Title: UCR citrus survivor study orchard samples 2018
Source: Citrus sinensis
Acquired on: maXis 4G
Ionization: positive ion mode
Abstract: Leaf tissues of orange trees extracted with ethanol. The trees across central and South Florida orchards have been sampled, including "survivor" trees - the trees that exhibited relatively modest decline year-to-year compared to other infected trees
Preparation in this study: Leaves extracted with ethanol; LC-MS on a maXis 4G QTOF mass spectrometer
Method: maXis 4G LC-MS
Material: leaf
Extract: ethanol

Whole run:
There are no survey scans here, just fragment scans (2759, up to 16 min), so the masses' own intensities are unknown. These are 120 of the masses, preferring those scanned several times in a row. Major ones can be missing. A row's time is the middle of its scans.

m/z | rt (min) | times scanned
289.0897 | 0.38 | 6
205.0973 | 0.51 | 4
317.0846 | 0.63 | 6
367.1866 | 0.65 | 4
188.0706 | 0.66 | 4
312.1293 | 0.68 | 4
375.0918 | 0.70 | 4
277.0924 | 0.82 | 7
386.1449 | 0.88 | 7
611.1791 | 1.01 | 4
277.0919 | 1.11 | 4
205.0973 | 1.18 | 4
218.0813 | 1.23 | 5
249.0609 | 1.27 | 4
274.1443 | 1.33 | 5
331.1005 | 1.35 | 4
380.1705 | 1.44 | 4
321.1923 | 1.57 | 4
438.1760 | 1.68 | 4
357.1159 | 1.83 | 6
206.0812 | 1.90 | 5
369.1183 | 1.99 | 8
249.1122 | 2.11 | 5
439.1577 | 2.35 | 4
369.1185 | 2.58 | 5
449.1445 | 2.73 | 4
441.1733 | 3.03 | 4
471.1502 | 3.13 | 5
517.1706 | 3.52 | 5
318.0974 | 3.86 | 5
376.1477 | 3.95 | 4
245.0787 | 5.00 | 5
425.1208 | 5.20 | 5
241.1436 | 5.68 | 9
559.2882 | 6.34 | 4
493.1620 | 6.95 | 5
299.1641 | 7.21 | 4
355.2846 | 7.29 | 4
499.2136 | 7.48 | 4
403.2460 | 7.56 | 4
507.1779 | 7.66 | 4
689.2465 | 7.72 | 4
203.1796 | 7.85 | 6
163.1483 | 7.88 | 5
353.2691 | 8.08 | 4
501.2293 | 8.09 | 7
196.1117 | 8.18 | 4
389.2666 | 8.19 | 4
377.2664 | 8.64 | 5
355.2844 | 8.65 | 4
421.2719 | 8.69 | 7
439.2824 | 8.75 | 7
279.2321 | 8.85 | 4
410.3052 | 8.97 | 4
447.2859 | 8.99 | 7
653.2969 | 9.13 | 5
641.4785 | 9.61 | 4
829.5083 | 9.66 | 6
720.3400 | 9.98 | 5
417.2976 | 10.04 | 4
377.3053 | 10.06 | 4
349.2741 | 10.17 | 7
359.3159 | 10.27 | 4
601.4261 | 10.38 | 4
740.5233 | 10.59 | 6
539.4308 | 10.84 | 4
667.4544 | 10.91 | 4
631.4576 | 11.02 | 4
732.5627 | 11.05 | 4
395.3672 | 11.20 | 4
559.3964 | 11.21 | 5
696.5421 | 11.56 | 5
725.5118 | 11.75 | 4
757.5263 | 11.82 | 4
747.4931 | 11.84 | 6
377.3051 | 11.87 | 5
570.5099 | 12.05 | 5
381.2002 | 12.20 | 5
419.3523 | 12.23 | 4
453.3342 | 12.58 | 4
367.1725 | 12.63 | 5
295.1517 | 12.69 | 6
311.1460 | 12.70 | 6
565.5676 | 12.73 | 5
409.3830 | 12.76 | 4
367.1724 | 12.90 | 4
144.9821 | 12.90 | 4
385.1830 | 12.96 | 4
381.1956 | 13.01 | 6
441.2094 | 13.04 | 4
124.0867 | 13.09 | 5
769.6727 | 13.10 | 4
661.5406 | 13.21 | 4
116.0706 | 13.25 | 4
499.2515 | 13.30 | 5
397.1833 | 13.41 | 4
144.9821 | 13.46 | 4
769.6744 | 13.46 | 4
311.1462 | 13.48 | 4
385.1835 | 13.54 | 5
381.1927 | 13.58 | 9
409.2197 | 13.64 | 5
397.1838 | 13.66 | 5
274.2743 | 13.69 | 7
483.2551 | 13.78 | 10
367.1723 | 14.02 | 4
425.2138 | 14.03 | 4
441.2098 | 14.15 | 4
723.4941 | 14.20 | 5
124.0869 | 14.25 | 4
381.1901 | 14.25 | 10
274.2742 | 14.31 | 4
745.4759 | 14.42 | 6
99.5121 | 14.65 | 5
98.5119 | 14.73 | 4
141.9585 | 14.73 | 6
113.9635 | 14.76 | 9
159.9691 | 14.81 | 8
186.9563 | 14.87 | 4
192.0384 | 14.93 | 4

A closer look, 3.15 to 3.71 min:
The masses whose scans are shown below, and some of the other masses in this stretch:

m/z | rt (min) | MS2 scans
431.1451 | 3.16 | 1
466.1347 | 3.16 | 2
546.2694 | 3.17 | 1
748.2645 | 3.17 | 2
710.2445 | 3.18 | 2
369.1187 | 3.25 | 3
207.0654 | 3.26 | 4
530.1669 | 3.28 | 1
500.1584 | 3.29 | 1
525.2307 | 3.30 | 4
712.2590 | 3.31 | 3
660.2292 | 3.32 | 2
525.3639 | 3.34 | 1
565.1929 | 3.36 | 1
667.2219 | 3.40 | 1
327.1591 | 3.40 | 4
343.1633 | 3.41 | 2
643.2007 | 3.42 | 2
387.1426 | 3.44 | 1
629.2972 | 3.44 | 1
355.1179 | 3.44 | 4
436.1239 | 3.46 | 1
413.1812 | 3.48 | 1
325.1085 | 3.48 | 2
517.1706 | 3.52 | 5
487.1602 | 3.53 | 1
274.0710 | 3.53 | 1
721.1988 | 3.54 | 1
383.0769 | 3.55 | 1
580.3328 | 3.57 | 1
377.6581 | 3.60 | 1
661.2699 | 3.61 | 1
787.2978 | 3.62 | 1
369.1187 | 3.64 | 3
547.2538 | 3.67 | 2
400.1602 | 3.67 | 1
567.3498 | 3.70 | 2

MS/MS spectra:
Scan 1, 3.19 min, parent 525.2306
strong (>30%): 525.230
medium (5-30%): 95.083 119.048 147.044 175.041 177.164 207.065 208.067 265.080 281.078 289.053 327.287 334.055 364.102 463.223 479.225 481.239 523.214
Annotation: Best ion formula, uncertain: C24H38NaO11+. A better scan would help confirm this.

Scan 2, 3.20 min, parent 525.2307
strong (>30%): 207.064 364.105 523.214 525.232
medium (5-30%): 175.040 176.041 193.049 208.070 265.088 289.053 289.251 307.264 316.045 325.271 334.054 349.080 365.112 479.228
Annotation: Best ion formula, uncertain: C24H38NaO11+. A better scan would help confirm this.

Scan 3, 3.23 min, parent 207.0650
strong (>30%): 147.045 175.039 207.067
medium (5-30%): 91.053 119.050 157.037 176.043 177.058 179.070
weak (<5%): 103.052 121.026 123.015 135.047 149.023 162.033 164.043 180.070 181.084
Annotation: Mass differences fit CO to 179.070, CH4O to 175.039, C2H4O2 to 147.045. Small ions: 149.023 C8H5O3+.

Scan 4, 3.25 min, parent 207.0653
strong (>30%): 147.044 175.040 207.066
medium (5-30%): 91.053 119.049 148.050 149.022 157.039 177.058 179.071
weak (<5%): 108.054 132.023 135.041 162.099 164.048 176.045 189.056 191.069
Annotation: Composition C11H11O4+; not identified further. A better scan would help confirm this.
Peaks:
- 207.066: C11H11O4+ precursor
- 179.071: C10H11O3+ (loss of CO)
- 175.040: C10H7O3+ (loss of CH4O)
- 149.022: C8H5O3+ (loss of C3H6O)
- 147.044: C9H7O2+ (loss of C2H4O2)
- 119.049: C8H7O+ (loss of C3H4O3)
- 91.053: C7H7+

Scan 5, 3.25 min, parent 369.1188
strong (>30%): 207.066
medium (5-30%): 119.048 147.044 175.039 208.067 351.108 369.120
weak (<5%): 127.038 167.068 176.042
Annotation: Composition C17H21O9+; not identified further.
Peaks:
- 369.120: C17H21O9+ precursor
- 207.066: C11H11O4+
- 175.039: C10H7O3+
- 147.044: C9H7O2+
- 119.048: C8H7O+

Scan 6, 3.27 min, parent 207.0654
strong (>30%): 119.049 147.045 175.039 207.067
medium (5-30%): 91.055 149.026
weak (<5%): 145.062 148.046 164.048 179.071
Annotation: Mass differences fit CH4O to 175.039, C2H4O2 to 147.045. Small ions: 119.049 C8H7O+.

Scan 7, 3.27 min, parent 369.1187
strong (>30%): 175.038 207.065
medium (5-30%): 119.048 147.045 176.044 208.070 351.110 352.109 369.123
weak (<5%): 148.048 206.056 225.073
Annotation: Ion C17H21O9+, likely [M+H-H2O]+ of C17H22O10; structure open. A better scan would help confirm this.
Peaks:
- 207.065: C11H11O4+
- 175.038: C10H7O3+
- 147.045: C9H7O2+

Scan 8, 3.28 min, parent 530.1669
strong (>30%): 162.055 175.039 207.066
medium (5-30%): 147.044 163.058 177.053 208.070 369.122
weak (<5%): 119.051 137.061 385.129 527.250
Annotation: Ion C26H28NO11+, likely [M+H]+ of C26H27NO11; structure open.
Peaks:
- 385.129: C21H21O7+
- 207.066: C11H11O4+
- 175.039: C10H7O3+
- 162.055: C9H8NO2+
- 147.044: C9H7O2+
- 137.061: C8H9O2+

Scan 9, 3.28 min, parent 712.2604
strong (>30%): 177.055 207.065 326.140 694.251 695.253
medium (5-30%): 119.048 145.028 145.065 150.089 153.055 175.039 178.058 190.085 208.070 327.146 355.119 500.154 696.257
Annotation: Ion C36H42NO14+, likely [M+H]+ of C36H41NO14; structure open. Class: Cinnamic acids and derivatives.
Peaks:
- 694.251: C36H40NO13+ (loss of H2O)
- 500.154: C25H26NO10+
- 355.119: C23H17NO3+•
- 207.065: C11H11O4+
- 190.085: C11H12NO2+
- 177.055: C10H9O3+
- 175.039: C10H7O3+
- 153.055: C8H9O3+
- 145.065: C10H9O+
- 145.028: C9H5O2+

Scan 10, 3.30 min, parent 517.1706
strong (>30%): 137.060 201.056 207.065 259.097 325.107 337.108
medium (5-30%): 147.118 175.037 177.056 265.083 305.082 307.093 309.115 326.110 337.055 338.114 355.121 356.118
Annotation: Composition C26H29O11+; not identified further.
Peaks:
- 338.114: C20H18O5+•
- 337.108: C20H17O5+
- 337.055: C15H13O9+
- 325.107: C19H17O5+
- 305.082: C19H13O4+
- 259.097: C15H15O4+
- 207.065: C11H11O4+
- 147.118: C11H15+
- 137.060: C8H9O2+

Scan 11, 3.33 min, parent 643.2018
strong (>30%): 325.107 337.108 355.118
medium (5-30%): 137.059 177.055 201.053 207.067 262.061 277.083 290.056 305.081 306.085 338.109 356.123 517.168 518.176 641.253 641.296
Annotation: Composition C32H35O14+; not identified further.
Peaks:
- 355.118: C20H19O6+
- 337.108: C20H17O5+
- 325.107: C19H17O5+
- 305.081: C19H13O4+
- 177.055: C10H9O3+
- 137.059: C8H9O2+

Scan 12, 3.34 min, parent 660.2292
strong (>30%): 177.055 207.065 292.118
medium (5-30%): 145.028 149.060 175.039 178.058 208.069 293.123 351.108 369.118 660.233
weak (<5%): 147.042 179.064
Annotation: Ion C32H38NO14+, likely [M+H]+ of C32H37NO14; structure open.
Peaks:
- 660.233: C32H38NO14+ precursor
- 369.118: C17H21O9+
- 351.108: C17H19O8+
- 292.118: C15H18NO5+
- 207.065: C11H11O4+
- 177.055: C10H9O3+
- 175.039: C10H7O3+
- 149.060: C9H9O2+
- 145.028: C9H5O2+

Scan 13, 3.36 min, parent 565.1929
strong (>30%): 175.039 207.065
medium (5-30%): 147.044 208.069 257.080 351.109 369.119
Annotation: Ion C27H33O13+, likely [M+H]+ of C27H32O13; structure open.
Peaks:
- 369.119: C17H21O9+
- 257.080: C15H13O4+
- 207.065: C11H11O4+
- 175.039: C10H7O3+
- 147.044: C9H7O2+

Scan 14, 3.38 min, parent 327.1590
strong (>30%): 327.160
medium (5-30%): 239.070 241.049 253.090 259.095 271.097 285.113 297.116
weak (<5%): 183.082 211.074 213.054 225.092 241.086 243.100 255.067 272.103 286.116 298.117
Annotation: Ion C20H23O4+, likely [M+H]+ of C20H22O4; structure open.
Possible structures for C20H22O4 [M+H]+ (probability):
- Dentatin, C=CC(C)(C)c1c2c(c(OC)c3ccc(=O)oc13)C=CC(C)(C)O2: 0.29
- C=CC(C)(C)c1c(OC)c2c(c3ccc(=O)oc13)OC(C)(C)C=C2: 0.17
- something else: 0.54
Peaks:
- 327.160: C20H23O4+ precursor
- 285.113: C17H17O4+ (loss of C3H6)
- 271.097: C16H15O4+ (loss of C4H8)
- 241.086: C15H13O3+ (loss of C5H10O)
- 241.049: C14H9O4+ (loss of C6H14)
- 239.070: C15H11O3+ (loss of C5H12O)
- 225.092: C15H13O2+
- 213.054: C13H9O3+

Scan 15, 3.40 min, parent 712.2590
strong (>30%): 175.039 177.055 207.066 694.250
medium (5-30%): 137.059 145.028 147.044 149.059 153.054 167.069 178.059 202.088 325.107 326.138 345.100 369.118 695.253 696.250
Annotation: Ion C36H42NO14+, likely [M+H]+ of C36H41NO14; structure open. Class: Cinnamic acids and derivatives.
Peaks:
- 694.250: C36H40NO13+ (loss of H2O)
- 369.118: C17H21O9+
- 326.138: C19H20NO4+
- 325.107: C19H17O5+
- 207.066: C11H11O4+
- 177.055: C10H9O3+
- 175.039: C10H7O3+
- 153.054: C8H9O3+
- 149.059: C9H9O2+
- 147.044: C9H7O2+
- 145.028: C9H5O2+
- 137.059: C8H9O2+

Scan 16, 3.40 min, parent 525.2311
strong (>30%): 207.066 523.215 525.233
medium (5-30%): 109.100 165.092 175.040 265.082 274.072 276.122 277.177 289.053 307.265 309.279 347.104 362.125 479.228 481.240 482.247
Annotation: Best ion formula, uncertain: C24H38NaO11+. A better scan would help confirm this.

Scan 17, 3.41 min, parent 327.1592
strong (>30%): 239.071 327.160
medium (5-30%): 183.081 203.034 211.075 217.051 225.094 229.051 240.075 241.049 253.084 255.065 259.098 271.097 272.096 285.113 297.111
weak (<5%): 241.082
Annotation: Ion C20H23O4+, likely [M+H]+ of C20H22O4; structure open.
Possible structures for C20H22O4 [M+H]+ (probability):
- Dentatin, C=CC(C)(C)c1c2c(c(OC)c3ccc(=O)oc13)C=CC(C)(C)O2: 0.29
- C=CC(C)(C)c1c(OC)c2c(c3ccc(=O)oc13)OC(C)(C)C=C2: 0.17
- something else: 0.54
Peaks:
- 327.160: C20H23O4+ precursor
- 271.097: C16H15O4+ (loss of C4H8)
- 255.065: C15H11O4+ (loss of C5H12)
- 241.049: C14H9O4+ (loss of C6H14)
- 239.071: C15H11O3+ (loss of C5H12O)
- 211.075: C14H11O2+
- 203.034: C11H7O4+
- 183.081: C13H11O+

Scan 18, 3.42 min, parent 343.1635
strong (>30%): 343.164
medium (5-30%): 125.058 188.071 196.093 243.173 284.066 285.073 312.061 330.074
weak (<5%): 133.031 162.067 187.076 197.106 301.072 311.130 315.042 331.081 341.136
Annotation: Best ion formula, uncertain: C17H24N2NaO4+. A better scan would help confirm this.

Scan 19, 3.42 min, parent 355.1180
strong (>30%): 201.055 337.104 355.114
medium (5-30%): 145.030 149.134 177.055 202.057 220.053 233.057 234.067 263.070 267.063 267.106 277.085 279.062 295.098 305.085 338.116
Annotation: Mass differences fit C2H4O2 to 295.098.

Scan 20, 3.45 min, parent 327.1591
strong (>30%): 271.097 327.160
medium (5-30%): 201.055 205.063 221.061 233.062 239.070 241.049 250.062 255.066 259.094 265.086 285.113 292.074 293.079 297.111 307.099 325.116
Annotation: Ion C20H23O4+, likely [M+H]+ of C20H22O4; structure open.
Possible structures for C20H22O4 [M+H]+ (probability):
- COc1cc(C=Cc2cc(O)c(CC=C(C)C)c(O)c2)ccc1O: 0.14
- CC=CCc1c(C=Cc2ccc(O)c(OC)c2)cc(O)cc1OC: 0.09
- COc1cc(C=Cc2cc(O)cc(O)c2CC=C(C)C)ccc1O: 0.08
- COc1ccc(C=Cc2cc(O)c(CC=C(C)C)c(O)c2)cc1O: 0.06
- something else: 0.63
Peaks:
- 327.160: C20H23O4+ precursor
- 297.111: C18H17O4+ (loss of C2H6)
- 285.113: C17H17O4+ (loss of C3H6)
- 271.097: C16H15O4+ (loss of C4H8)
- 265.086: C17H13O3+
- 255.066: C15H11O4+ (loss of C5H12)
- 241.049: C14H9O4+ (loss of C6H14)
- 239.070: C15H11O3+ (loss of C5H12O)
- 201.055: C12H9O3+

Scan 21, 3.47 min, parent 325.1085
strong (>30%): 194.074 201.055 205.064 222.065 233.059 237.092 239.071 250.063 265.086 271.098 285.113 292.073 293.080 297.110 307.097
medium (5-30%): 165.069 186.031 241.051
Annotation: Composition C19H17O5+; not identified further. A better scan would help confirm this.
Possible structures (probability):
- COc1cc(-c2cc3cc(C=CC=O)cc(OC)c3o2)ccc1O as [M+H]+: 0.06
- Decarboxylated 8,5'-diferulic acid, COc1cc(C=Cc2cc(C=CC(=O)O)cc(OC)c2O)ccc1O as [M+H-H2O]+: 0.04
- something else: 0.90
Peaks:
- 307.097: C19H15O4+ (loss of H2O)
- 293.080: C18H13O4+ (loss of CH4O)
- 292.073: C18H12O4+•
- 265.086: C17H13O3+ (loss of C2H4O2)
- 250.063: C16H10O3+•
- 233.059: C16H9O2+ (loss of C3H8O3)
- 205.064: C15H9O+
- 201.055: C12H9O3+
- 186.031: C11H6O3+•
- 165.069: C13H9+

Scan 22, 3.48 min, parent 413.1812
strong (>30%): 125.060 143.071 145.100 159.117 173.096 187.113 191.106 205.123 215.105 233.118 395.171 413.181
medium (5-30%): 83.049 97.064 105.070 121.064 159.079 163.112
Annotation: Composition C20H29O9+; not identified further.
Peaks:
- 413.181: C20H29O9+ precursor
- 233.118: C14H17O3+
- 205.123: C13H17O2+
- 191.106: C12H15O2+
- 173.096: C12H13O+
- 163.112: C11H15O+
- 159.117: C12H15+
- 159.079: C11H11O+
- 145.100: C11H13+
- 143.071: C7H11O3+
- 125.060: C7H9O2+
- 121.064: C8H9O+
- 105.070: C8H9+
- 97.064: C6H9O+
- 83.049: C5H7O+

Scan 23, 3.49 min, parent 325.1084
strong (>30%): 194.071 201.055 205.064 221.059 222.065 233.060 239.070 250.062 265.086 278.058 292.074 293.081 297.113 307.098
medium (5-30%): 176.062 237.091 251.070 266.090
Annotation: Mass differences fit H2O to 307.098, CO to 297.113, CH4O to 293.081, C2H4O2 to 265.086.

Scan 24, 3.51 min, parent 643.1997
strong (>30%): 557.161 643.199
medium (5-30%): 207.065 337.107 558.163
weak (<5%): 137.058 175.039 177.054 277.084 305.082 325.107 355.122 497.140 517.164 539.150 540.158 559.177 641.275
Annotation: Tentatively COc1cc(C2Oc3c(OC)cc(C=CC(=O)OCC4OC(OC(C)(C)C(=O)O)C(O)C(O)C4O)cc3C2CO)ccc1O or a related isomer (C30H36O14, [M+Na]+). Class: 2-arylbenzofuran flavonoids.
Peaks:
- 643.199: C30H36NaO14+ precursor
- 559.177: C26H32NaO12+ (loss of C4H4O2)
- 557.161: C26H30NaO12+ (loss of C4H6O2)
- 497.140: C24H26NaO10+
- 355.122: C13H23O11+
- 337.107: C20H17O5+
- 325.107: C19H17O5+
- 277.084: C16H14NaO3+
- 207.065: C11H11O4+
- 177.054: C10H9O3+
- 175.039: C10H7O3+
- 137.058: C6H10NaO2+

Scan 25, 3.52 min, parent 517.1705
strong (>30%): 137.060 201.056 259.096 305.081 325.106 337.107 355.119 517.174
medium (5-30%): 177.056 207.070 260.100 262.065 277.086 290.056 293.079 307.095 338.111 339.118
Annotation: Composition C26H29O11+; not identified further.
Peaks:
- 517.174: C26H29O11+ precursor
- 337.107: C20H17O5+
- 325.106: C19H17O5+
- 305.081: C19H13O4+
- 277.086: C18H13O3+
- 259.096: C15H15O4+
- 137.060: C8H9O2+

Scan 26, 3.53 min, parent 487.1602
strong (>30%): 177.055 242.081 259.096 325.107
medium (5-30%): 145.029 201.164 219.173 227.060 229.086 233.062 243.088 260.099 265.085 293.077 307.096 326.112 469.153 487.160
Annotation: Composition C25H27O10+; not identified further. A better scan would help confirm this.
Peaks:
- 487.160: C25H27O10+ precursor
- 325.107: C19H17O5+
- 307.096: C19H15O4+
- 265.085: C17H13O3+
- 259.096: C15H15O4+
- 229.086: C14H13O3+
- 201.164: C15H21+
- 177.055: C10H9O3+
- 145.029: C9H5O2+

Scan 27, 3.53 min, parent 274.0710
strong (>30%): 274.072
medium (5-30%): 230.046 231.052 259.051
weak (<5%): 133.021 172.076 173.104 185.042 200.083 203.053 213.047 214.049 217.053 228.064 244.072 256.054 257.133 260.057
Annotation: Composition C14H12NO5+; not identified further. A better scan would help confirm this.

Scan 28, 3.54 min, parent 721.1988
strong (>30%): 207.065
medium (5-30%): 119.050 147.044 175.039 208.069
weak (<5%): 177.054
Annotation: Best ion formula, uncertain: C33H37O18+.
Peaks:
- 207.065: C11H11O4+
- 177.054: C10H9O3+
- 175.039: C10H7O3+
- 147.044: C9H7O2+
- 119.050: C8H7O+

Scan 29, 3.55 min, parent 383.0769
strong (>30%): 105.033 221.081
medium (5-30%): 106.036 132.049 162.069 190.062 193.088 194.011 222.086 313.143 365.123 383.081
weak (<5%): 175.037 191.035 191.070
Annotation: Best ion formula, uncertain: C20H15O8+.
Peaks:
- 191.035: C10H7O4+
- 190.062: C11H10O3+•
- 105.033: C7H5O+

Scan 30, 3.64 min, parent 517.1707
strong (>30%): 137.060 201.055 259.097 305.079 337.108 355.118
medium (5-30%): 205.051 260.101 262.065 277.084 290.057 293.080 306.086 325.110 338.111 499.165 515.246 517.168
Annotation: Best ion formula, uncertain: C26H29O11+. A better scan would help confirm this.
Peaks:
- 517.168: C26H29O11+ precursor
- 355.118: C20H19O6+
- 337.108: C20H17O5+
- 293.080: C18H13O4+
- 290.057: C18H10O4+•
- 259.097: C15H15O4+
- 201.055: C12H9O3+
- 137.060: C8H9O2+

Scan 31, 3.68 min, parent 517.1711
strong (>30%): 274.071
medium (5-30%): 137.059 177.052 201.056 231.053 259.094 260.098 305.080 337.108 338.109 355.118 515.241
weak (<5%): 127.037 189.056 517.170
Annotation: Composition C26H29O11+; not identified further. A better scan would help confirm this.

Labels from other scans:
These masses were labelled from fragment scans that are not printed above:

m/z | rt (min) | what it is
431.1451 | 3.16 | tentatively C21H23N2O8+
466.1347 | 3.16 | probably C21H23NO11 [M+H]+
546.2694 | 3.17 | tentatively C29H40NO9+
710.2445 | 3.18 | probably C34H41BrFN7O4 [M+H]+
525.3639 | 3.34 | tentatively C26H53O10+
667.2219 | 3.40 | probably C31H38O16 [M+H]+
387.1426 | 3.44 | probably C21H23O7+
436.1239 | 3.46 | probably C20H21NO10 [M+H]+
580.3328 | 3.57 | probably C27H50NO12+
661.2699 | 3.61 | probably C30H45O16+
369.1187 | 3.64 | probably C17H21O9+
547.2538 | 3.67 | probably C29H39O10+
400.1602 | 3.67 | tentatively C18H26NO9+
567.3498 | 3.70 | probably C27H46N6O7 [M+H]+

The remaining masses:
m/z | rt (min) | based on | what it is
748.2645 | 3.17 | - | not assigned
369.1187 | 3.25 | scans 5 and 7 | probably C17H22O10 [M+H-H2O]+
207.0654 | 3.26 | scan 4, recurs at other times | probably C11H11O4+ (perhaps background, or a peak's tail)
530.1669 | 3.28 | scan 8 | probably C26H27NO11 [M+H]+
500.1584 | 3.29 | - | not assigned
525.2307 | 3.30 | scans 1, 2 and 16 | tentatively C24H38NaO11+
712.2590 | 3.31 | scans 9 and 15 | probably C36H41NO14 [M+H]+
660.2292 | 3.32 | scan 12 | probably C32H37NO14 [M+H]+
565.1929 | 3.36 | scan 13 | probably C27H32O13 [M+H]+
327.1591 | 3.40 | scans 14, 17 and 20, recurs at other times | probably C20H22O4 [M+H]+ (perhaps background, or a peak's tail)
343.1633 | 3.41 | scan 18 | tentatively C17H24N2NaO4+
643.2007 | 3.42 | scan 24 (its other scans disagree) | tentatively COc1cc(C2Oc3c(OC)cc(C=CC(=O)OCC4OC(OC(C)(C)C(=O)O)C(O)C(O)C4O)cc3C2CO)ccc1O or an isomer, C30H36O14 [M+Na]+
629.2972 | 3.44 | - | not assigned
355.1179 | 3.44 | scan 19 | not assigned
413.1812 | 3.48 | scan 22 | C20H29O9+
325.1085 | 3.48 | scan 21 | probably C19H17O5+
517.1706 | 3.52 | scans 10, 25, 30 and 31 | C26H29O11+
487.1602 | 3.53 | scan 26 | probably C25H27O10+
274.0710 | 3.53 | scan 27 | probably C14H12NO5+
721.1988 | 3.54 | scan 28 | tentatively C33H37O18+
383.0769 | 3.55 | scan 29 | tentatively C20H15O8+
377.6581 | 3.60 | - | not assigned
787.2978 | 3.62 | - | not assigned